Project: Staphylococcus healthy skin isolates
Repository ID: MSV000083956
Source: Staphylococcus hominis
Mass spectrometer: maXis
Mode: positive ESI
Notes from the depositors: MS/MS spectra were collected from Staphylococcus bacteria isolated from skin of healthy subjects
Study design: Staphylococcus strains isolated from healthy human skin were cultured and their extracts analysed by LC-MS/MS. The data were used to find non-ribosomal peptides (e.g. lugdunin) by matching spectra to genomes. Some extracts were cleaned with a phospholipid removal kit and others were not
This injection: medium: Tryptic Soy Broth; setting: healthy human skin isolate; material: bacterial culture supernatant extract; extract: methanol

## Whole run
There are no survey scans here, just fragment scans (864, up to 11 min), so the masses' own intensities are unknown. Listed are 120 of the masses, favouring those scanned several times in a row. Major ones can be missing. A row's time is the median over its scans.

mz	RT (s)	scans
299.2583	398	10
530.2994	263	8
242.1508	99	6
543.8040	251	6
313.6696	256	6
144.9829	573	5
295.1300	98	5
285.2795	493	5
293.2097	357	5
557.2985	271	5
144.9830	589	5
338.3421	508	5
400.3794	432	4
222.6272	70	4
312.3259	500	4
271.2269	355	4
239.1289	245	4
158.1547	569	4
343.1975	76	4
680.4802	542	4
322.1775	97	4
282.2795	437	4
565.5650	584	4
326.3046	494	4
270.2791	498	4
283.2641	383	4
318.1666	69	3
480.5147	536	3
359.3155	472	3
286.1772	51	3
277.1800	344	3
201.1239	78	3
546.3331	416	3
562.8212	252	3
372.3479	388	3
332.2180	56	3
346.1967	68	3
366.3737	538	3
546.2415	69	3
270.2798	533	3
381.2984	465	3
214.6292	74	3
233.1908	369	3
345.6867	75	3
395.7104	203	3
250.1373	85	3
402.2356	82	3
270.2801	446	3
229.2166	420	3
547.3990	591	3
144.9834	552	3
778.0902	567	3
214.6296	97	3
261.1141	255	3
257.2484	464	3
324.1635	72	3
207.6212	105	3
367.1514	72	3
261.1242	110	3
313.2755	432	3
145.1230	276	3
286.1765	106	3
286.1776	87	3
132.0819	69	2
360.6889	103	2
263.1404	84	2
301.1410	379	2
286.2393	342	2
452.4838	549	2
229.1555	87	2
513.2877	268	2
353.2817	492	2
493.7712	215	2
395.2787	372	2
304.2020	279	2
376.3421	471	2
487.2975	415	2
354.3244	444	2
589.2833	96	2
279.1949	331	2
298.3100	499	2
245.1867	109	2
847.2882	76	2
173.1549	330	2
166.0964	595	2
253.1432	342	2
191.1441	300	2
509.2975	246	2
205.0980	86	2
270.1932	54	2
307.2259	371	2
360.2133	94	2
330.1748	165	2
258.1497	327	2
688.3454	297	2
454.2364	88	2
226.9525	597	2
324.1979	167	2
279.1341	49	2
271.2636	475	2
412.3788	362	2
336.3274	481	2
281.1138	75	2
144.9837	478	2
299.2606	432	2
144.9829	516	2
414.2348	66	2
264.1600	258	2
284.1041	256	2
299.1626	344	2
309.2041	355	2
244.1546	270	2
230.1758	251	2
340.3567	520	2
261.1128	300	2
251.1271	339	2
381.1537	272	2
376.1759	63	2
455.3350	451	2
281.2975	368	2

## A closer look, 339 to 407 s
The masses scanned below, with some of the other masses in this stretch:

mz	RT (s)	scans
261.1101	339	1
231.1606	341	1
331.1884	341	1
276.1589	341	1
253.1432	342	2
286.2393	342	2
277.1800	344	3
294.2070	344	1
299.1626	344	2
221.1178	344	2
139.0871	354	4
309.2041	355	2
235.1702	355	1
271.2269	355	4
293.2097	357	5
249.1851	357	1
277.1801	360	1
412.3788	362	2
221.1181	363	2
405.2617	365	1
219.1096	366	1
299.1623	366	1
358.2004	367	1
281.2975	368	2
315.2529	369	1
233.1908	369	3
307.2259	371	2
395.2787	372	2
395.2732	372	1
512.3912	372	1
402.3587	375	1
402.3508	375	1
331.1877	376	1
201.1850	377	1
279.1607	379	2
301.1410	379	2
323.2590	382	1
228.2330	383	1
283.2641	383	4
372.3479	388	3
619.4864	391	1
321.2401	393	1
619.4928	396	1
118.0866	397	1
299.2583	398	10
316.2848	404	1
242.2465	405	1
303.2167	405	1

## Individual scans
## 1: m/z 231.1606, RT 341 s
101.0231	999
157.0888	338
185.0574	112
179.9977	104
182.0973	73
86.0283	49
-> [M+H]+ of C12H22O4; best candidate, uncertain: Dibutyl succinate, CCCCOC(=O)CCC(=O)OCCCC. A better scan would help confirm this.
Assigned peaks: 101.0231 C4H5O3+
Chance of each structure for C12H22O4 [M+H]+: Dibutyl succinate, CCCCOC(=O)CCC(=O)OCCCC: 68%; Diisobutyl succinate, CC(C)COC(=O)CCC(=O)OCC(C)C: 4%; other: 28%

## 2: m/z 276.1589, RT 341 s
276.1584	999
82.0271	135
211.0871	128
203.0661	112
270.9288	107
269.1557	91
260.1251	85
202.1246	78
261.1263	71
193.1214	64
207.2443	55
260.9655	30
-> Tentative composition C16H22NO3+. This ion alone may not settle the call.

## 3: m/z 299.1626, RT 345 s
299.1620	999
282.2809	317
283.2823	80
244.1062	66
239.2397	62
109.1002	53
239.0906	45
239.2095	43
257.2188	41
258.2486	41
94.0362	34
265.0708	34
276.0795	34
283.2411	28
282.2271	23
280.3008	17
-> Composition C17H24NaO3+; not identified further. This ion alone may not settle the call.

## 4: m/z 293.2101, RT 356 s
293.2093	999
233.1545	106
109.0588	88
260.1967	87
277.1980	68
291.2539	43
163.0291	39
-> Tentative composition C18H29O3+. A better scan would help confirm this.

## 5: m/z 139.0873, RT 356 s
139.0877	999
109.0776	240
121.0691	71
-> Ion C7H11N2O+, likely [M+H]+ of C7H10N2O; structure open. A better scan would help confirm this.
Assigned peaks: 109.0776 C6H9N2+; 139.0877 C7H11N2O+ precursor
Chance of each structure for C7H10N2O [M+H]+: 4,4a,5,8-tetrahydro-2H-pyrido[2,3-d][1,3]oxazine, C1=CNC2=NCOCC2C1: 11%; 2-(1H-imidazol-2-yl)but-3-en-1-ol, C=CC(CO)c1ncc[nH]1: 6%; 2,3,6,7-tetrahydro-1H-pyrido[3,4-b][1,4]oxazine, C1=C2NCCOC2=CNC1: 5%; other: 78%

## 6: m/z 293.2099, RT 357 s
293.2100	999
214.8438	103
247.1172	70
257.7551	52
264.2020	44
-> Tentative composition C18H29O3+. A better scan would help confirm this.

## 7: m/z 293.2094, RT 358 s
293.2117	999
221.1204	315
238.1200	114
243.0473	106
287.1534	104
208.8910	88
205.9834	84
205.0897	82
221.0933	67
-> Tentative composition C18H29O3+. A better scan would help confirm this.

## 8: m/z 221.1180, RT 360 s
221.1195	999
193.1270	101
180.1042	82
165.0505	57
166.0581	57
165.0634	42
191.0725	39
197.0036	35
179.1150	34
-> Tentative composition C13H17O3+. A better scan would help confirm this.

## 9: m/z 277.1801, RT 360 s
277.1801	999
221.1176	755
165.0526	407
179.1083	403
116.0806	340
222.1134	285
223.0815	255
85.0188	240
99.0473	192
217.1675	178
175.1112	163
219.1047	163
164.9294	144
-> Tentative composition C17H25O3+. A better scan would help confirm this.

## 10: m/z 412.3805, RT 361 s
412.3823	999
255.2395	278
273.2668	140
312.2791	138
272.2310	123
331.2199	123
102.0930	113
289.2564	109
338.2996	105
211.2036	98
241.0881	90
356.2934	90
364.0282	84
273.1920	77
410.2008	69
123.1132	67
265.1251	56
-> Composition C25H50NO3+; not identified further. A better scan would help confirm this.

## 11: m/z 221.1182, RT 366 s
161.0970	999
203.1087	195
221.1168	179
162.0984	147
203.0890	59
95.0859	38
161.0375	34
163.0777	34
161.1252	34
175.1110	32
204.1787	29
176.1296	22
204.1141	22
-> Composition C13H17O3+; not identified further.
Assigned peaks: 161.0970 C11H13O+; 203.1087 C13H15O2+; 221.1168 C13H17O3+ precursor

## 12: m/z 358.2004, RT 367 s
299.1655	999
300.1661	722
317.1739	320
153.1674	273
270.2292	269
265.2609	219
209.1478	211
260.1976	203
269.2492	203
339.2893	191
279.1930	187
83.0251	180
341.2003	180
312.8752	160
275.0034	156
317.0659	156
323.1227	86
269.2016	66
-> Tentative composition C19H29NNaO4+. This ion alone may not settle the call.

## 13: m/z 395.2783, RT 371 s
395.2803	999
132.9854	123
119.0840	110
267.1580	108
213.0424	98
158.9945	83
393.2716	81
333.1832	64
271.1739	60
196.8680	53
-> Tentative composition C21H40NaO5+. This ion alone may not settle the call.

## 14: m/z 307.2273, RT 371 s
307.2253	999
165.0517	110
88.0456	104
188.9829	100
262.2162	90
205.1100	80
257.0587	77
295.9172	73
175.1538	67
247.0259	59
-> Tentative composition C17H32NaO3+. This ion alone may not settle the call.

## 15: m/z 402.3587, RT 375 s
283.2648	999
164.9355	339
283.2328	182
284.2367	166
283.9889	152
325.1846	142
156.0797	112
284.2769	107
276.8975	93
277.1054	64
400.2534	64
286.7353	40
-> [M]+ of C23H48NO4; a weak lead is 2-hexadecanoyloxyethyl-bis(2-hydroxyethyl)-methylazanium, CCCCCCCCCCCCCCCC(=O)OCC[N+](C)(CCO)CCO or something close to it. A better scan would help confirm this.
Assigned peaks: 283.2648 C18H35O2+

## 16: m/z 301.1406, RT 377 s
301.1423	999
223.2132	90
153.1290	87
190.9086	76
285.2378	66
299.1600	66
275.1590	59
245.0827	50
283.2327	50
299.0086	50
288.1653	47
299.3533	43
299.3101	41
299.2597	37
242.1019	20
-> Tentative composition C16H22NaO4+. A better scan would help confirm this.

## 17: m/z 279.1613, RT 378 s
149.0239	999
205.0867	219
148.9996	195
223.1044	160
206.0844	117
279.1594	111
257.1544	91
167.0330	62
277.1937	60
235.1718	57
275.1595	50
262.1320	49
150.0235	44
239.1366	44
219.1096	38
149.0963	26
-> [M+H]+ of C16H22O4; a weak lead is Dibutyl phthalate, CCCCOC(=O)c1ccccc1C(=O)OCCCC or something close to it. Class: Benzene and substituted derivatives. A better scan would help confirm this.
Assigned peaks: 149.0239 C8H5O3+; 167.0330 C8H7O4+; 205.0867 C12H13O3+; 279.1594 C16H23O4+ precursor
Chance of each structure for C16H22O4 [M+H]+: Dibutyl phthalate, CCCCOC(=O)c1ccccc1C(=O)OCCCC: 31%; Butyl isobutyl phthalate, CCCCOC(=O)c1ccccc1C(=O)OCC(C)C: 9%; Diisobutyl phthalate, CC(C)COC(=O)c1ccccc1C(=O)OCC(C)C: 4%; other: 56%

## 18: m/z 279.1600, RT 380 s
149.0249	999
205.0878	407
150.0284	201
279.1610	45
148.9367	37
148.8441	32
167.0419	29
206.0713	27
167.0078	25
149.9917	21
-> Ion C16H23O4+, likely [M+H]+ of C16H22O4; structure open. Class: Benzene and substituted derivatives.
Assigned peaks: 149.0249 C8H5O3+; 205.0878 C12H13O3+; 279.1610 C16H23O4+ precursor

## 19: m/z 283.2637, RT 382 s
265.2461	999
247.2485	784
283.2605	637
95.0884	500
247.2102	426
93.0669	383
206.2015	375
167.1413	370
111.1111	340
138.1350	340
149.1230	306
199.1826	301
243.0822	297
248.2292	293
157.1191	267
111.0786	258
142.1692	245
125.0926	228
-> Tentative composition C18H35O2+. A better scan would help confirm this. Some main peaks are unassigned, so the spectrum may be mixed.

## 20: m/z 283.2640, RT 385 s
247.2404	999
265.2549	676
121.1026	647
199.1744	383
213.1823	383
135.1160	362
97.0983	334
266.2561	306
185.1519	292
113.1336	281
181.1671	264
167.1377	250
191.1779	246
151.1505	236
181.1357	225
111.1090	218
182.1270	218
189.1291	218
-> Composition C18H35O2+; not identified further.

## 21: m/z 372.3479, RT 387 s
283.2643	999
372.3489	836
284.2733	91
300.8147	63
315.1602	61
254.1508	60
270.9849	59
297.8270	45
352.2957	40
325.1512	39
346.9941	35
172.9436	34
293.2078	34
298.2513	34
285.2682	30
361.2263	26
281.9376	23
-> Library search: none. Formula candidates: C22H46NO3+ 0.31.

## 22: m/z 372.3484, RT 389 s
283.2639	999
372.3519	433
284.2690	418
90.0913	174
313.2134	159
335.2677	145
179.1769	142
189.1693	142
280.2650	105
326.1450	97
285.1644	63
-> Tentative composition C22H46NO3+.
Assigned peaks: 90.0913 C4H12NO+; 283.2639 C18H35O2+
Chance of each structure for C22H46NO3 [M]+: 2-hexadecanoyloxyethyl-(2-hydroxyethyl)-dimethylazanium, CCCCCCCCCCCCCCCC(=O)OCC[N+](C)(C)CCO: 14%; other: 86%

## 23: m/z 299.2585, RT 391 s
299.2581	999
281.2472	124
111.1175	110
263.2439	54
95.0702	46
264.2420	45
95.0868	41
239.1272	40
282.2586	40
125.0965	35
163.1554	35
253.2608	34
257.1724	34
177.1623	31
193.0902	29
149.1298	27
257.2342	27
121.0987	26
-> Tentative composition C18H35O3+.

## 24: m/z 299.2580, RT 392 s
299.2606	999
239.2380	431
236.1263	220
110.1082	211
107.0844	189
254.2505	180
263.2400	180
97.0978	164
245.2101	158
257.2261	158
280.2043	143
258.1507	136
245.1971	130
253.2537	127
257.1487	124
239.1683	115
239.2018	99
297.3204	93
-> Composition C18H35O3+; not identified further. A better scan would help confirm this.

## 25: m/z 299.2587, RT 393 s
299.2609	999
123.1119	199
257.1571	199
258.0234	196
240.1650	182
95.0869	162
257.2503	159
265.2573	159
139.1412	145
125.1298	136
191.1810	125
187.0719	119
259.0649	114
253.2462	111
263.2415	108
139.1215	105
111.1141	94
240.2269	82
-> Tentative composition C18H35O3+. A better scan would help confirm this. Some main peaks are unassigned, so the spectrum may be mixed.

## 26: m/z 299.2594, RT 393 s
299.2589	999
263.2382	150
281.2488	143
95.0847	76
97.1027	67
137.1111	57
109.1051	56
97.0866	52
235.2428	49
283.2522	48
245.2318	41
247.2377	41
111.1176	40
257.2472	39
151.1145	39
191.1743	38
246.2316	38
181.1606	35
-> Tentative composition C18H35O3+.

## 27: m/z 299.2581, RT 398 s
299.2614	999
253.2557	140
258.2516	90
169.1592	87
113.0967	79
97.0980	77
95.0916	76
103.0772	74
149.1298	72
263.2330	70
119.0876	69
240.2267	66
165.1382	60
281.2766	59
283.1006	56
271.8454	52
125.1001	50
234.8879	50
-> Tentative composition C18H35O3+. A better scan would help confirm this.

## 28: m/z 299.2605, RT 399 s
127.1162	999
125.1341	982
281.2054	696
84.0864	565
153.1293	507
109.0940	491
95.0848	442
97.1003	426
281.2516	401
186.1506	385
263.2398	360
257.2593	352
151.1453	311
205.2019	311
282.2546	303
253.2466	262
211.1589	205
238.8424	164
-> Tentative composition C18H35O3+. A better scan would help confirm this.

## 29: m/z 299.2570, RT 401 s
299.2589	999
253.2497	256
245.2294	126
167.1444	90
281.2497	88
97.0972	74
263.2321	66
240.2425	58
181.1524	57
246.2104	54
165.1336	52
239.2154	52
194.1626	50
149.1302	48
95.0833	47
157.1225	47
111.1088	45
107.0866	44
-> Composition C18H35O3+; not identified further.

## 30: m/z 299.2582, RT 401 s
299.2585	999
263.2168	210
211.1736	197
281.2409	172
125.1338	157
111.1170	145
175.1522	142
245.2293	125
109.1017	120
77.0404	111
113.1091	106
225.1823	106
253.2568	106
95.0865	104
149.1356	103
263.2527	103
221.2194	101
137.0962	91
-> Tentative composition C18H35O3+.

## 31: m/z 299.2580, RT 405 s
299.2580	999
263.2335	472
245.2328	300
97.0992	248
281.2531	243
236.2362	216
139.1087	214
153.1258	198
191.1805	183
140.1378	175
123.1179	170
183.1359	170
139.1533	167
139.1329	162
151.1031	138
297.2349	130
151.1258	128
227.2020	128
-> Tentative composition C18H35O3+.

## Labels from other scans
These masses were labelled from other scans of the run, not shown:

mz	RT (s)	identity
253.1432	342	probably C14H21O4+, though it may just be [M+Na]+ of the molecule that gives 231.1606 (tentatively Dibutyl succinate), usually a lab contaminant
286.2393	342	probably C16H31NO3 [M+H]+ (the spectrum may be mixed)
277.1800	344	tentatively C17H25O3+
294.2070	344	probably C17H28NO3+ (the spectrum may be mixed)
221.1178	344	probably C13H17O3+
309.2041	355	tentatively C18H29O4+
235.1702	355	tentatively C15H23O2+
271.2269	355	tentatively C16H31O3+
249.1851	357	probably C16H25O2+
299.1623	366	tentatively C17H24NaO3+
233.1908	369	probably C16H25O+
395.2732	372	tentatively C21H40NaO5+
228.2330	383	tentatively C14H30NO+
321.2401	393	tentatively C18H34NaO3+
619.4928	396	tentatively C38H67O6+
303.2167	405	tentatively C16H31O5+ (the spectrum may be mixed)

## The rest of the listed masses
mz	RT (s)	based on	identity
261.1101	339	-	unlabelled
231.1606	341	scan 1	tentatively Dibutyl succinate, C12H22O4 [M+H]+, usually a lab contaminant
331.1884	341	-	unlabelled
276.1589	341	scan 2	tentatively C16H22NO3+
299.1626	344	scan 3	probably C17H24NaO3+
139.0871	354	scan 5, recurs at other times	probably C7H10N2O [M+H]+ (perhaps background, or a peak's tail)
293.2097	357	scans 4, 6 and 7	tentatively C18H29O3+
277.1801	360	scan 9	tentatively C17H25O3+
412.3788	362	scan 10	probably C25H50NO3+
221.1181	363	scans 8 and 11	tentatively C13H17O3+
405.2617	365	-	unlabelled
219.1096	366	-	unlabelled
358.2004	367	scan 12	tentatively C19H29NNaO4+
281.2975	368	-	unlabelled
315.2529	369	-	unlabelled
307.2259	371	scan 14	tentatively C17H32NaO3+
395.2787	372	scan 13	tentatively C21H40NaO5+
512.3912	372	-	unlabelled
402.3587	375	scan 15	tentatively 2-hexadecanoyloxyethyl-bis(2-hydroxyethyl)-methylazanium or an isomer, C23H48NO4 [M]+, usually a lab contaminant
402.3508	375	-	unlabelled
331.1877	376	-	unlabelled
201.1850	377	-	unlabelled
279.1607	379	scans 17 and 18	tentatively Dibutyl phthalate or an isomer, C16H22O4 [M+H]+, usually a lab contaminant
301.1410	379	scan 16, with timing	probably [M+Na]+ of the molecule that gives 279.1607 (tentatively Dibutyl phthalate or an isomer), usually a lab contaminant
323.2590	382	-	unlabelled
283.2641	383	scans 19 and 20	tentatively C18H35O2+ (the spectrum may be mixed)
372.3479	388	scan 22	tentatively C22H46NO3+
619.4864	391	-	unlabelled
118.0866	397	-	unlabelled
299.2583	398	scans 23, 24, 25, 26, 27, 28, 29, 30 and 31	tentatively C18H35O3+
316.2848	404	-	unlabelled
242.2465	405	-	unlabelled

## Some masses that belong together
- At 379 s, 2 masses probably come from one molecule, tentatively Dibutyl phthalate or an isomer (C16H22O4), usually a lab contaminant: 279.1607 [M+H]+ and 301.1410 [M+Na]+.